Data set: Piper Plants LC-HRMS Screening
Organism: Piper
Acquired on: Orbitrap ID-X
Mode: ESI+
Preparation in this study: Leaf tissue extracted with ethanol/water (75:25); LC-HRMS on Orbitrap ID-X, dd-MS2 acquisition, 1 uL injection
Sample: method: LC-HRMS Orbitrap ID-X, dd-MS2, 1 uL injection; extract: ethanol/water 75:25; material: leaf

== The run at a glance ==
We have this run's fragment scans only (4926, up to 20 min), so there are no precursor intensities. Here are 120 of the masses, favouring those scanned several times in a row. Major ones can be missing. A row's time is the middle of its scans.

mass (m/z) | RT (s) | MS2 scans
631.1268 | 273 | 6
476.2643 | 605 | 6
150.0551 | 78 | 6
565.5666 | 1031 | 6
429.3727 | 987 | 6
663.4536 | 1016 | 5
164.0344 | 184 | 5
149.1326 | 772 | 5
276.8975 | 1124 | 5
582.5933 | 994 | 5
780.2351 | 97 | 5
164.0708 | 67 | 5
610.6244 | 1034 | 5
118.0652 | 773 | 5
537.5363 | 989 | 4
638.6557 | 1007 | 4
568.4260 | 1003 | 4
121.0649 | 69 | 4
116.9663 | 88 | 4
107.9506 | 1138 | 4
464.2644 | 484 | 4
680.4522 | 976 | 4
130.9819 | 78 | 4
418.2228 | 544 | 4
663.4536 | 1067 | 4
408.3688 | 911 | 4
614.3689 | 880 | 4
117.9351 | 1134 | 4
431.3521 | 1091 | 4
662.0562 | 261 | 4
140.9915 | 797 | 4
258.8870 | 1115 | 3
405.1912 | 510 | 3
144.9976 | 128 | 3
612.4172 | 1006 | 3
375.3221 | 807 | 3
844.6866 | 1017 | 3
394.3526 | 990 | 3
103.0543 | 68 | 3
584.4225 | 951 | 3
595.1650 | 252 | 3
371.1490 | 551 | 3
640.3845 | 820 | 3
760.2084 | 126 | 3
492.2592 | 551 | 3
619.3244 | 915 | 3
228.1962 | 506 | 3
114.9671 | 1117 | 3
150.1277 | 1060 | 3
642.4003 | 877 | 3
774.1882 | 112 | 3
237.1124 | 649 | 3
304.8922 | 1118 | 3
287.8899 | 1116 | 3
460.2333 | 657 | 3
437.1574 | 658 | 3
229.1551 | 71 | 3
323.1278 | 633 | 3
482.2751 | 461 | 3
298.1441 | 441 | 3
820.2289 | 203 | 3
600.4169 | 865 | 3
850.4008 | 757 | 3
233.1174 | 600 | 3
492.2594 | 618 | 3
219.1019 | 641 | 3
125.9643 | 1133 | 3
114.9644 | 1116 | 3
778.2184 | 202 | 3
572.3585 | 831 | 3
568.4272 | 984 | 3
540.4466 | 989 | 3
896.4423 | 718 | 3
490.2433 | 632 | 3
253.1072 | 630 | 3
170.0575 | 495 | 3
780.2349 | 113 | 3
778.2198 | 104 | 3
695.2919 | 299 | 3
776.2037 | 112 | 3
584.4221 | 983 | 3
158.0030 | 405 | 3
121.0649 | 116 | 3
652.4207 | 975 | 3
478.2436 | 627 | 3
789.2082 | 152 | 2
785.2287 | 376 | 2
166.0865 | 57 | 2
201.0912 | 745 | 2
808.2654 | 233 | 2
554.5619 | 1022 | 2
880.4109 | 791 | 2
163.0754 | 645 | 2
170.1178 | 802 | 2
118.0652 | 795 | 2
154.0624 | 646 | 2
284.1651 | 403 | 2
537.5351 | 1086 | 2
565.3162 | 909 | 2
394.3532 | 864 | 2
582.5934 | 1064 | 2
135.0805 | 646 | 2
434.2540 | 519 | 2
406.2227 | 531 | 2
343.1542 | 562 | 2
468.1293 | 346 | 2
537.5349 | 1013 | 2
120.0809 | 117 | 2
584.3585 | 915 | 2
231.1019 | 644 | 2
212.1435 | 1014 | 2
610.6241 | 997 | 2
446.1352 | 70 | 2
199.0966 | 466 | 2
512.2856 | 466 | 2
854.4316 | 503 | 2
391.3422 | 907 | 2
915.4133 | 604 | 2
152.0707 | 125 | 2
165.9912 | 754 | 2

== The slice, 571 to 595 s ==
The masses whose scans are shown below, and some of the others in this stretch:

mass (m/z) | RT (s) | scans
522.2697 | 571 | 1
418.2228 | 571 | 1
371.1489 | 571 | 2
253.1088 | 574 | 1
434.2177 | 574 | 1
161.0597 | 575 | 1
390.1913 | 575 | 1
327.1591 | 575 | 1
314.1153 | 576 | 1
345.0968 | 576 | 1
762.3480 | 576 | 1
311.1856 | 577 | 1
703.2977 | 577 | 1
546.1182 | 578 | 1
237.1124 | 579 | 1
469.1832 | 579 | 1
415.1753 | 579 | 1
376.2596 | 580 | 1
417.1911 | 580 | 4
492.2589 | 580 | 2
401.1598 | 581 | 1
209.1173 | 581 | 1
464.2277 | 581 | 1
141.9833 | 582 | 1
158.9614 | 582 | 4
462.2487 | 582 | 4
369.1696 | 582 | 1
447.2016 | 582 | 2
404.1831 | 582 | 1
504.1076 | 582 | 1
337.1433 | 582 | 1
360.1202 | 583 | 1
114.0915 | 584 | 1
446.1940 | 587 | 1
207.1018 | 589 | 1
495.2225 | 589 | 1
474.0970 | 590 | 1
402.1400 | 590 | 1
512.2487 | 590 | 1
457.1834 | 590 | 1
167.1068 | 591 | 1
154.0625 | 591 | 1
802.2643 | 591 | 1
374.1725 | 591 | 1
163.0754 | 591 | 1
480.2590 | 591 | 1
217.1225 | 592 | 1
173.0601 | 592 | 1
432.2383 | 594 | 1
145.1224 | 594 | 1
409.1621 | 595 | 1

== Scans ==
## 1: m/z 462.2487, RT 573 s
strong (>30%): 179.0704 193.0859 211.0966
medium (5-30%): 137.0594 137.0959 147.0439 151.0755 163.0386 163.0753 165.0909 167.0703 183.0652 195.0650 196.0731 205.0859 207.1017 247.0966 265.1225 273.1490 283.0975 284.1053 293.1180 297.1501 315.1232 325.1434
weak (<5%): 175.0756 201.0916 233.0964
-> Ion C25H36NO7+, likely [M+NH4]+ of C25H32O7; structure open.
Assigned peaks: 315.1232: C18H19O5+; 273.1490: C17H21O3+; 247.0966: C14H15O4+; 233.0964: C17H13O+; 211.0966: C11H15O4+; 207.1017: C12H15O3+; 205.0859: C12H13O3+; 201.0916: C13H13O2+; 195.0650: C10H11O4+; 193.0859: C11H13O3+; 183.0652: C9H11O4+; 179.0704: C10H11O3+; 175.0756: C11H11O2+; 167.0703: C9H11O3+; 165.0909: C10H13O2+; 163.0753: C10H11O2+; 163.0386: C9H7O3+; 151.0755: C9H11O2+; 147.0439: C9H7O2+; 137.0959: C9H13O+; 137.0594: C8H9O2+

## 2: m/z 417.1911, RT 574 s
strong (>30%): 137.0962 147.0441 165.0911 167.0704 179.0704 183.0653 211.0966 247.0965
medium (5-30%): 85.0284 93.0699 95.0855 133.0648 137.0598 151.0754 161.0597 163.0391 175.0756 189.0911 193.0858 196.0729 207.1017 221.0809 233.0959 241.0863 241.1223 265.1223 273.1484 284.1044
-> Ion C23H29O7+, likely [M+H]+ of C23H28O7; structure open.
Assigned peaks: 284.1044: C17H16O4+•; 273.1484: C17H21O3+; 265.1223: C18H17O2+; 247.0965: C14H15O4+; 241.1223: C16H17O2+; 241.0863: C15H13O3+; 221.0809: C12H13O4+; 211.0966: C11H15O4+; 207.1017: C12H15O3+; 196.0729: C10H12O4+•; 193.0858: C11H13O3+; 189.0911: C12H13O2+; 183.0653: C9H11O4+; 179.0704: C10H11O3+; 175.0756: C11H11O2+; 167.0704: C9H11O3+; 165.0911: C10H13O2+; 163.0391: C9H7O3+; 161.0597: C10H9O2+; 151.0754: C9H11O2+; 147.0441: C9H7O2+; 137.0962: C9H13O+; 137.0598: C8H9O2+; 133.0648: C9H9O+; 95.0855: C7H11+; 93.0699: C7H9+; 85.0284: C4H5O2+

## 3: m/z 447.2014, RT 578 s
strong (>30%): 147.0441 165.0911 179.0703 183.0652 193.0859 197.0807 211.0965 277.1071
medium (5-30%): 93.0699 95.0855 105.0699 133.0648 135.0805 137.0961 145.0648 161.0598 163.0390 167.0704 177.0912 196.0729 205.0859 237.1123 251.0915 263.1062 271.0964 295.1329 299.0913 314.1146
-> Best ion formula, uncertain: C24H31O8+.
Assigned peaks: 314.1146: C18H18O5+•; 299.0913: C17H15O5+; 295.1329: C19H19O3+; 277.1071: C15H17O5+; 271.0964: C16H15O4+; 251.0915: C13H15O5+; 237.1123: C13H17O4+; 211.0965: C11H15O4+; 205.0859: C12H13O3+; 197.0807: C10H13O4+; 196.0729: C10H12O4+•; 193.0859: C11H13O3+; 183.0652: C9H11O4+; 179.0703: C10H11O3+; 177.0912: C11H13O2+; 167.0704: C9H11O3+; 165.0911: C10H13O2+; 163.0390: C9H7O3+; 161.0598: C10H9O2+; 147.0441: C9H7O2+; 145.0648: C10H9O+; 137.0961: C9H13O+; 135.0805: C9H11O+; 133.0648: C9H9O+; 105.0699: C8H9+; 95.0855: C7H11+; 93.0699: C7H9+

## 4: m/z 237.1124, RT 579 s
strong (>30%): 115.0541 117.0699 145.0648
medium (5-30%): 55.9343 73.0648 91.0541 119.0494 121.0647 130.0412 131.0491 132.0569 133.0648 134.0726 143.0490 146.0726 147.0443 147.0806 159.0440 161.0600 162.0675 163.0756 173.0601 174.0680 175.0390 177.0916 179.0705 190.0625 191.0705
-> Composition C13H17O4+; not identified further.
Assigned peaks: 191.0705: C11H11O3+ (C2H6O lost); 190.0625: C11H10O3+•; 179.0705: C10H11O3+ (C3H6O lost); 177.0916: C11H13O2+ (C2H4O2 lost); 175.0390: C10H7O3+; 174.0680: C11H10O2+•; 173.0601: C11H9O2+; 163.0756: C10H11O2+ (C3H6O2 lost); 162.0675: C10H10O2+•; 161.0600: C10H9O2+ (C3H8O2 lost); 159.0440: C10H7O2+; 147.0806: C10H11O+ (C3H6O3 lost); 147.0443: C9H7O2+ (C4H10O2 lost); 146.0726: C10H10O+•; 145.0648: C10H9O+ (C3H8O3 lost); 143.0490: C10H7O+; 133.0648: C9H9O+; 131.0491: C9H7O+; 130.0412: C9H6O+•; 121.0647: C8H9O+; 119.0494: C8H7O+; 117.0699: C9H9+; 115.0541: C9H7+; 91.0541: C7H7+; 73.0648: C4H9O+

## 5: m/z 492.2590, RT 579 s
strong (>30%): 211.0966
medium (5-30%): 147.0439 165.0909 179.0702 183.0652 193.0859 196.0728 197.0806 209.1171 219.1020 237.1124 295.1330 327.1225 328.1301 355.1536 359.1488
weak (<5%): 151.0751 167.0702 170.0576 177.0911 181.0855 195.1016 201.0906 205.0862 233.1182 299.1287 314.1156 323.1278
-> Ion C26H38NO8+, likely [M+NH4]+ of C26H34O8; structure open.
Assigned peaks: 359.1488: C20H23O6+; 237.1124: C13H17O4+; 219.1020: C13H15O3+; 211.0966: C11H15O4+; 209.1171: C12H17O3+; 205.0862: C12H13O3+; 197.0806: C10H13O4+; 195.1016: C11H15O3+; 193.0859: C11H13O3+; 183.0652: C9H11O4+; 179.0702: C10H11O3+; 167.0702: C9H11O3+; 165.0909: C10H13O2+; 147.0439: C9H7O2+

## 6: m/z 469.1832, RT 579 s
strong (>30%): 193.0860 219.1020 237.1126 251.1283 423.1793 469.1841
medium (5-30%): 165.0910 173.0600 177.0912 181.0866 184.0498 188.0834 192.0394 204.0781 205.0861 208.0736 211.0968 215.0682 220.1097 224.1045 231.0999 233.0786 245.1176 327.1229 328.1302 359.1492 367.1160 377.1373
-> Best ion formula, uncertain: C24H30NaO8+.
Assigned peaks: 469.1841: C24H30NaO8+ precursor; 377.1373: C23H21O5+; 367.1160: C19H20NaO6+; 359.1492: C20H23O6+; 327.1229: C19H19O5+; 251.1283: C14H19O4+; 245.1176: C15H17O3+; 237.1126: C13H17O4+; 233.0786: C11H14NaO4+; 231.0999: C12H16NaO3+; 220.1097: C13H16O3+•; 219.1020: C13H15O3+; 215.0682: C11H12NaO3+; 211.0968: C11H15O4+; 205.0861: C12H13O3+; 204.0781: C12H12O3+•; 193.0860: C11H13O3+; 192.0394: C8H9NaO4+•; 188.0834: C12H12O2+•; 181.0866: C10H13O3+; 177.0912: C11H13O2+; 173.0600: C11H9O2+; 165.0910: C10H13O2+

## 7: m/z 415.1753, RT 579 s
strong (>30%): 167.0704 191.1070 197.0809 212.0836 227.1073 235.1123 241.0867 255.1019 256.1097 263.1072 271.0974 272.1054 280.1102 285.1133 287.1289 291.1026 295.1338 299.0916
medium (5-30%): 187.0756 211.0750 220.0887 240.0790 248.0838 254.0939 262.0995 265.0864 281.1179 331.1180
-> Ion C23H27O7+, likely [M+H]+ of C23H26O7; structure open.
Assigned peaks: 331.1180: C18H19O6+ (C5H8O lost); 299.0916: C17H15O5+; 281.1179: C18H17O3+; 280.1102: C18H16O3+•; 265.0864: C17H13O3+; 263.1072: C18H15O2+; 262.0995: C18H14O2+•; 256.1097: C16H16O3+•; 255.1019: C16H15O3+; 254.0939: C16H14O3+•; 248.0838: C17H12O2+•; 241.0867: C15H13O3+; 235.1123: C17H15O+; 227.1073: C15H15O2+; 220.0887: C16H12O+•; 212.0836: C14H12O2+•; 211.0750: C14H11O2+; 197.0809: C10H13O4+; 191.1070: C12H15O2+; 187.0756: C12H11O2+; 167.0704: C9H11O3+

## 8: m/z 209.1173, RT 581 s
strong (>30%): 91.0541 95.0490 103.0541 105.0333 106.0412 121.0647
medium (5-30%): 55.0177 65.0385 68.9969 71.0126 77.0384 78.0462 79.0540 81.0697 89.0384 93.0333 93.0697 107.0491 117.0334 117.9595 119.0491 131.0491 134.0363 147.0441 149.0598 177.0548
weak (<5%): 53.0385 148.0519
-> Composition C12H17O3+; not identified further.
Assigned peaks: 149.0598: C9H9O2+ (C3H8O lost); 147.0441: C9H7O2+; 134.0363: C8H6O2+•; 131.0491: C9H7O+; 121.0647: C8H9O+ (C4H8O2 lost); 119.0491: C8H7O+ (C4H10O2 lost); 107.0491: C7H7O+; 106.0412: C7H6O+•; 105.0333: C7H5O+; 103.0541: C8H7+; 95.0490: C6H7O+; 93.0697: C7H9+; 93.0333: C6H5O+; 91.0541: C7H7+; 89.0384: C7H5+; 81.0697: C6H9+; 79.0540: C6H7+; 78.0462: C6H6+•; 77.0384: C6H5+; 71.0126: C3H3O2+; 68.9969: C3HO2+; 65.0385: C5H5+; 55.0177: C3H3O+; 53.0385: C4H5+

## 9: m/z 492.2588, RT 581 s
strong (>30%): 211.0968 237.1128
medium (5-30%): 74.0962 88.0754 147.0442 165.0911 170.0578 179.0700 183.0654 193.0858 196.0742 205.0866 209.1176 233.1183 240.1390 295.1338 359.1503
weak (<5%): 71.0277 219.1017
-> Ion C26H38NO8+, likely [M+NH4]+ of C26H34O8; structure open.
Assigned peaks: 240.1390: C16H18NO+; 237.1128: C13H17O4+; 219.1017: C13H15O3+; 211.0968: C11H15O4+; 209.1176: C12H17O3+; 205.0866: C12H13O3+; 193.0858: C11H13O3+; 183.0654: C9H11O4+; 179.0700: C10H11O3+; 165.0911: C10H13O2+; 147.0442: C9H7O2+

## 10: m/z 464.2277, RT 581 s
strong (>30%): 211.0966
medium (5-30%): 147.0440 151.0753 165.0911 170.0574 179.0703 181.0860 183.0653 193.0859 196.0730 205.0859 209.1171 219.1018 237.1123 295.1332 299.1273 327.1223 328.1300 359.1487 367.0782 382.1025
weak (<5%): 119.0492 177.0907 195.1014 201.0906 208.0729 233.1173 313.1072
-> Best ion formula, uncertain: C24H34NO8+.
Assigned peaks: 359.1487: C20H23O6+; 299.1273: C18H19O4+; 237.1123: C13H17O4+; 219.1018: C13H15O3+; 211.0966: C11H15O4+; 209.1171: C12H17O3+; 205.0859: C12H13O3+; 196.0730: C10H12O4+•; 195.1014: C11H15O3+; 193.0859: C11H13O3+; 183.0653: C9H11O4+; 181.0860: C10H13O3+; 179.0703: C10H11O3+; 170.0574: C8H10O4+•; 165.0911: C10H13O2+; 151.0753: C9H11O2+; 147.0440: C9H7O2+; 119.0492: C8H7O+
Candidates for C24H30O8 [M+NH4]+, with the chance of each: 0.10 Desaspidin, CCCC(=O)C1=C(O)C(Cc2c(OC)cc(O)c(C(=O)CCC)c2O)=C(O)C(C)(C)C1=O; 0.06 Flavaspidic acid, CCCC(=O)C1=C(O)C(Cc2c(O)c(C)c(O)c(C(=O)CCC)c2O)=C(O)C(C)(C)C1=O; 0.84 not listed

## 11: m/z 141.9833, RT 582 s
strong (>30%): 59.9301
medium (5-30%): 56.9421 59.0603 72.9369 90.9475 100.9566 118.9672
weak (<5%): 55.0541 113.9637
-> Reads as inorganic or metal-containing ion.

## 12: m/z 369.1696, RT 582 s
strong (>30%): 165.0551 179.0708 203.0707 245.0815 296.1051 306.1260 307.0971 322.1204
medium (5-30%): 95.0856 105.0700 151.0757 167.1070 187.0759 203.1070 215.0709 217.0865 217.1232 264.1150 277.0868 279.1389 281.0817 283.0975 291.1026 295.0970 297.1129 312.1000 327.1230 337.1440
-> Best ion formula, uncertain: C22H25O5+.
Assigned peaks: 337.1440: C21H21O4+ (CH4O lost); 327.1230: C19H19O5+ (C3H6 lost); 322.1204: C20H18O4+•; 307.0971: C19H15O4+; 295.0970: C18H15O4+ (C4H10O lost); 264.1150: C18H16O2+•; 245.0815: C14H13O4+; 217.0865: C13H13O3+; 215.0709: C13H11O3+; 203.1070: C13H15O2+; 203.0707: C12H11O3+; 187.0759: C12H11O2+; 179.0708: C10H11O3+; 167.1070: C10H15O2+; 165.0551: C9H9O3+; 151.0757: C9H11O2+; 105.0700: C8H9+; 95.0856: C7H11+

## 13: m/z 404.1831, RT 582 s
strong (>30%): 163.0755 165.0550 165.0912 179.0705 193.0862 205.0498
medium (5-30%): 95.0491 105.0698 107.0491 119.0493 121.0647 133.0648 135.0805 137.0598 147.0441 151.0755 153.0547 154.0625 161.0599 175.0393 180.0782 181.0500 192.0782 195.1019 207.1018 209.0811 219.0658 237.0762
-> Small ions: 165.0912 C10H13O2+, 153.0547 C8H9O3+, 151.0755 C9H11O2+, 137.0598 C8H9O2+, 135.0805 C9H11O+, 121.0647 C8H9O+, 107.0491 C7H7O+, 105.0698 C8H9+, 95.0491 C6H7O+. Ranked ion formulas (unconfirmed): C18H31NO7P+ 0.42.

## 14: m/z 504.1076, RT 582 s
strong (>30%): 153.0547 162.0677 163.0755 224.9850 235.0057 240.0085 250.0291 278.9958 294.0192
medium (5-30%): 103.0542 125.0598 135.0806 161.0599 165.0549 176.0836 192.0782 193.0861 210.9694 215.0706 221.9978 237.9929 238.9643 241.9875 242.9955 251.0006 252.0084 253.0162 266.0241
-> Small ions: 153.0547 C8H9O3+, 135.0806 C9H11O+, 125.0598 C7H9O2+, 103.0542 C8H7+. Ranked ion formulas (unconfirmed): C22H22N3O9S+ 0.38.

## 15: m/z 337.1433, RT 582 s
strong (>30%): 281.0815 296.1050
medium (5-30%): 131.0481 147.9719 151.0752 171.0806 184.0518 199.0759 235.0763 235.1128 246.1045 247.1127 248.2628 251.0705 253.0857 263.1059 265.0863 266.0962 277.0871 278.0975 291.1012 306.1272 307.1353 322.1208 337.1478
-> Composition C21H21O4+; not identified further.
Assigned peaks: 296.1050: C18H16O4+•; 291.1012: C19H15O3+ (C2H6O lost); 281.0815: C17H13O4+ (C4H8 lost); 265.0863: C17H13O3+ (C4H8O lost); 263.1059: C18H15O2+ (C3H6O2 lost); 253.0857: C16H13O3+ (C5H8O lost); 251.0705: C16H11O3+ (C5H10O lost); 199.0759: C13H11O2+; 184.0518: C12H8O2+•; 171.0806: C12H11O+; 151.0752: C9H11O2+; 131.0481: C9H7O+

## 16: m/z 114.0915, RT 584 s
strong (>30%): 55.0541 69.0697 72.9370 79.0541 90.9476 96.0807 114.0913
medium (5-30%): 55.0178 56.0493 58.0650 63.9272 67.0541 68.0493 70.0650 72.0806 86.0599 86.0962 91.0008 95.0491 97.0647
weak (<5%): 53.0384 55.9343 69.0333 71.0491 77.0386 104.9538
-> Ion C6H12NO+, likely [M+H]+ of C6H11NO; structure open.
Assigned peaks: 114.0913: C6H12NO+ precursor; 97.0647: C6H9O+ (NH3 lost); 96.0807: C6H10N+ (H2O lost); 86.0962: C5H12N+ (CO lost); 86.0599: C4H8NO+ (C2H4 lost); 79.0541: C6H7+ (H2O + NH3 lost); 72.0806: C4H10N+ (C2H2O lost); 71.0491: C4H7O+ (C2H5N lost); 70.0650: C4H8N+ (C2H4O lost); 69.0697: C5H9+ (CH3NO lost); 69.0333: C4H5O+ (C2H7N lost); 68.0493: C4H6N+ (C2H6O lost); 67.0541: C5H7+ (CH5NO lost); 58.0650: C3H8N+ (C3H4O lost); 56.0493: C3H6N+ (C3H6O lost); 55.0541: C4H7+ (C2H5NO lost); 55.0178: C3H3O+ (C3H9N lost)
Candidates, with the chance of each: 0.12 Caprolactam, OC1=NCCCCC1 as [M+H]+; 0.04 Aminocaproic acid, NCCCCCC(=O)O as [M+H-H2O]+; 0.04 Leucine, CC(C)CC(N)C(=O)O as [M+H-H2O]+; 0.03 3-iminohexan-2-one, CCCC(=N)C(C)=O as [M+H]+; 0.77 not listed

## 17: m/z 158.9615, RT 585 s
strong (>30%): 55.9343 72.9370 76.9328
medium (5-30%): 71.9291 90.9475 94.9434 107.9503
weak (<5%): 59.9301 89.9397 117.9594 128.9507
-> Reads as salt cluster ion.

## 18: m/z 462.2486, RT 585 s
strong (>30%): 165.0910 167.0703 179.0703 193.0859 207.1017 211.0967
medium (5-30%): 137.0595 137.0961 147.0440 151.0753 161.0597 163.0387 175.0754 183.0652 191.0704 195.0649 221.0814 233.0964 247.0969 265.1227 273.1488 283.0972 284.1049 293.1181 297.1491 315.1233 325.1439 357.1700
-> Ion C25H36NO7+, likely [M+NH4]+ of C25H32O7; structure open.
Assigned peaks: 357.1700: C21H25O5+; 315.1233: C18H19O5+; 297.1491: C19H21O3+; 284.1049: C17H16O4+•; 273.1488: C17H21O3+; 247.0969: C14H15O4+; 233.0964: C17H13O+; 221.0814: C12H13O4+; 211.0967: C11H15O4+; 207.1017: C12H15O3+; 195.0649: C10H11O4+; 193.0859: C11H13O3+; 191.0704: C11H11O3+; 183.0652: C9H11O4+; 179.0703: C10H11O3+; 175.0754: C11H11O2+; 167.0703: C9H11O3+; 165.0910: C10H13O2+; 163.0387: C9H7O3+; 161.0597: C10H9O2+; 151.0753: C9H11O2+; 147.0440: C9H7O2+; 137.0961: C9H13O+; 137.0595: C8H9O2+

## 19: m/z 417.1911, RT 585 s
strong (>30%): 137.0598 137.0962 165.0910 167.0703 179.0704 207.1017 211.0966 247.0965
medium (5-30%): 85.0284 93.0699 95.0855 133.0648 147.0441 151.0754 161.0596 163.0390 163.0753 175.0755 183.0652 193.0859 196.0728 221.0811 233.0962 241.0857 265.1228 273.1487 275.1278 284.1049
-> Ion C23H29O7+, likely [M+H]+ of C23H28O7; structure open.
Assigned peaks: 284.1049: C17H16O4+•; 275.1278: C16H19O4+; 273.1487: C17H21O3+; 265.1228: C18H17O2+; 247.0965: C14H15O4+; 241.0857: C15H13O3+; 221.0811: C12H13O4+; 211.0966: C11H15O4+; 207.1017: C12H15O3+; 196.0728: C10H12O4+•; 193.0859: C11H13O3+; 183.0652: C9H11O4+; 179.0704: C10H11O3+; 175.0755: C11H11O2+; 167.0703: C9H11O3+; 165.0910: C10H13O2+; 163.0753: C10H11O2+; 163.0390: C9H7O3+; 161.0596: C10H9O2+; 151.0754: C9H11O2+; 147.0441: C9H7O2+; 137.0962: C9H13O+; 137.0598: C8H9O2+; 133.0648: C9H9O+; 95.0855: C7H11+; 93.0699: C7H9+; 85.0284: C4H5O2+

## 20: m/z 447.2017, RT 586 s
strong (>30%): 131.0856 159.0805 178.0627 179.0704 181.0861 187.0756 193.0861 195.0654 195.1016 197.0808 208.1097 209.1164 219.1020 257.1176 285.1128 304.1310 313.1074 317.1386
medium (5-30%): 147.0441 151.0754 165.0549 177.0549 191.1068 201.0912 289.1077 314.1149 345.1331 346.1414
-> Ion C24H31O8+, likely [M+H]+ of C24H30O8; structure open.
Assigned peaks: 346.1414: C19H22O6+•; 345.1331: C19H21O6+; 317.1386: C18H21O5+; 314.1149: C18H18O5+•; 313.1074: C18H17O5+; 304.1310: C17H20O5+•; 289.1077: C16H17O5+; 285.1128: C17H17O4+; 257.1176: C16H17O3+; 219.1020: C13H15O3+; 209.1164: C12H17O3+; 208.1097: C12H16O3+•; 201.0912: C13H13O2+; 197.0808: C10H13O4+; 195.1016: C11H15O3+; 195.0654: C10H11O4+; 193.0861: C11H13O3+; 191.1068: C12H15O2+; 187.0756: C12H11O2+; 181.0861: C10H13O3+; 179.0704: C10H11O3+; 178.0627: C10H10O3+•; 177.0549: C10H9O3+; 165.0549: C9H9O3+; 159.0805: C11H11O+; 151.0754: C9H11O2+; 147.0441: C9H7O2+; 131.0856: C10H11+

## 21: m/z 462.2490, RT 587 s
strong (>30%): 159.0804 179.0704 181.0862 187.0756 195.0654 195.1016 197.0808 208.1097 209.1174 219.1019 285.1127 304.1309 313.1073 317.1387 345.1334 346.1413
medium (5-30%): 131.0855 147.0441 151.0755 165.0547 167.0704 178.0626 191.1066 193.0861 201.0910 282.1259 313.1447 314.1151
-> Best ion formula, uncertain: C25H36NO7+.
Assigned peaks: 346.1413: C19H22O6+•; 345.1334: C19H21O6+; 317.1387: C18H21O5+; 314.1151: C18H18O5+•; 304.1309: C17H20O5+•; 285.1127: C17H17O4+; 219.1019: C13H15O3+; 209.1174: C12H17O3+; 208.1097: C12H16O3+•; 201.0910: C13H13O2+; 197.0808: C10H13O4+; 195.1016: C11H15O3+; 195.0654: C10H11O4+; 193.0861: C11H13O3+; 191.1066: C12H15O2+; 187.0756: C12H11O2+; 181.0862: C10H13O3+; 179.0704: C10H11O3+; 178.0626: C10H10O3+•; 167.0704: C9H11O3+; 165.0547: C9H9O3+; 159.0804: C11H11O+; 151.0755: C9H11O2+; 147.0441: C9H7O2+; 131.0855: C10H11+

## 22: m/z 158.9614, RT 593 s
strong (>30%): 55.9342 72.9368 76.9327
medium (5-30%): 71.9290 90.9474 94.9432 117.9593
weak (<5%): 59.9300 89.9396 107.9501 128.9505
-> Reads as salt cluster ion.

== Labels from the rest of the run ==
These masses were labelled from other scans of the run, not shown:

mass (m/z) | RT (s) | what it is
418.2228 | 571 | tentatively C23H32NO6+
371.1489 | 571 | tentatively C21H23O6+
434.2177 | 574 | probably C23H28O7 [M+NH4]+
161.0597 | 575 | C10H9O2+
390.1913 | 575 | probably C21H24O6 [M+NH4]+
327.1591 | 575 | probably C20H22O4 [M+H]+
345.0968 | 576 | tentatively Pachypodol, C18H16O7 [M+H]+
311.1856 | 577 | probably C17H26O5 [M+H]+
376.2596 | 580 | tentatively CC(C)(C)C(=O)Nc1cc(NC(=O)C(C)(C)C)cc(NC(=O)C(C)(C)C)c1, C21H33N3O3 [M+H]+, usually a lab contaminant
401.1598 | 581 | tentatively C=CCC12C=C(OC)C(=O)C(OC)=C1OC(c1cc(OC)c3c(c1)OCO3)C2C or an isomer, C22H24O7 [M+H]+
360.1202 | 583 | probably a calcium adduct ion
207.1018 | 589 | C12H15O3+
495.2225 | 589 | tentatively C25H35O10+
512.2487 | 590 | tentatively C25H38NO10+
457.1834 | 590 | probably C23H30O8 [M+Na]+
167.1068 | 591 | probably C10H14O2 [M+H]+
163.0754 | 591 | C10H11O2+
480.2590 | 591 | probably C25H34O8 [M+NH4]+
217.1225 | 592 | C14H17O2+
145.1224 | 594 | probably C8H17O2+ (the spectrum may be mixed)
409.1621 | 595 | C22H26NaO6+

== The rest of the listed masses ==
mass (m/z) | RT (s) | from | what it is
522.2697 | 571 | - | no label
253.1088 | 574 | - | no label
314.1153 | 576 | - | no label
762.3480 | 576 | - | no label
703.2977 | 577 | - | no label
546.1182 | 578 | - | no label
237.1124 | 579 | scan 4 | C13H17O4+
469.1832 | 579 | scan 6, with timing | probably [M+Na]+ of the molecule that gives 447.2016 (C24H30O8)
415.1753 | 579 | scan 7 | probably C23H26O7 [M+H]+
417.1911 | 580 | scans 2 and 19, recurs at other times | probably C23H28O7 [M+H]+ (perhaps background, or a peak's tail)
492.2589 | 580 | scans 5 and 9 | probably C26H34O8 [M+NH4]+
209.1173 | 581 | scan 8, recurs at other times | C12H17O3+ (perhaps background, or a peak's tail)
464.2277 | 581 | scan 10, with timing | probably [M+NH4]+ of the molecule that gives 447.2016 (C24H30O8)
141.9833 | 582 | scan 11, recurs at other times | probably an inorganic or metal-containing ion (perhaps background, or a peak's tail)
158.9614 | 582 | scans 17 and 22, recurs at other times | probably a salt cluster ion (perhaps background, or a peak's tail)
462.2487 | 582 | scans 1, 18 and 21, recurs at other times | probably C25H32O7 [M+NH4]+ (perhaps background, or a peak's tail)
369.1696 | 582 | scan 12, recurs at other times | tentatively C22H25O5+ (perhaps background, or a peak's tail)
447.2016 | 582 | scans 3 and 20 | probably C24H30O8 [M+H]+
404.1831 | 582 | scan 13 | no label
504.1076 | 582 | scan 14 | no label
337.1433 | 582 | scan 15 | C21H21O4+
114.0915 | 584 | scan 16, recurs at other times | probably C6H11NO [M+H]+ (perhaps background, or a peak's tail)
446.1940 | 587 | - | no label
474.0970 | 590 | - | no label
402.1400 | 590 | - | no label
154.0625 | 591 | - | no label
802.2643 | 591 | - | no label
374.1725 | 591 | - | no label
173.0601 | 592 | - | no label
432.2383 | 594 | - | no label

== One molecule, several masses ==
- At 582 s, 3 masses probably come from one molecule, C24H30O8: 447.2016 [M+H]+, 469.1832 [M+Na]+ and 464.2277 [M+NH4]+.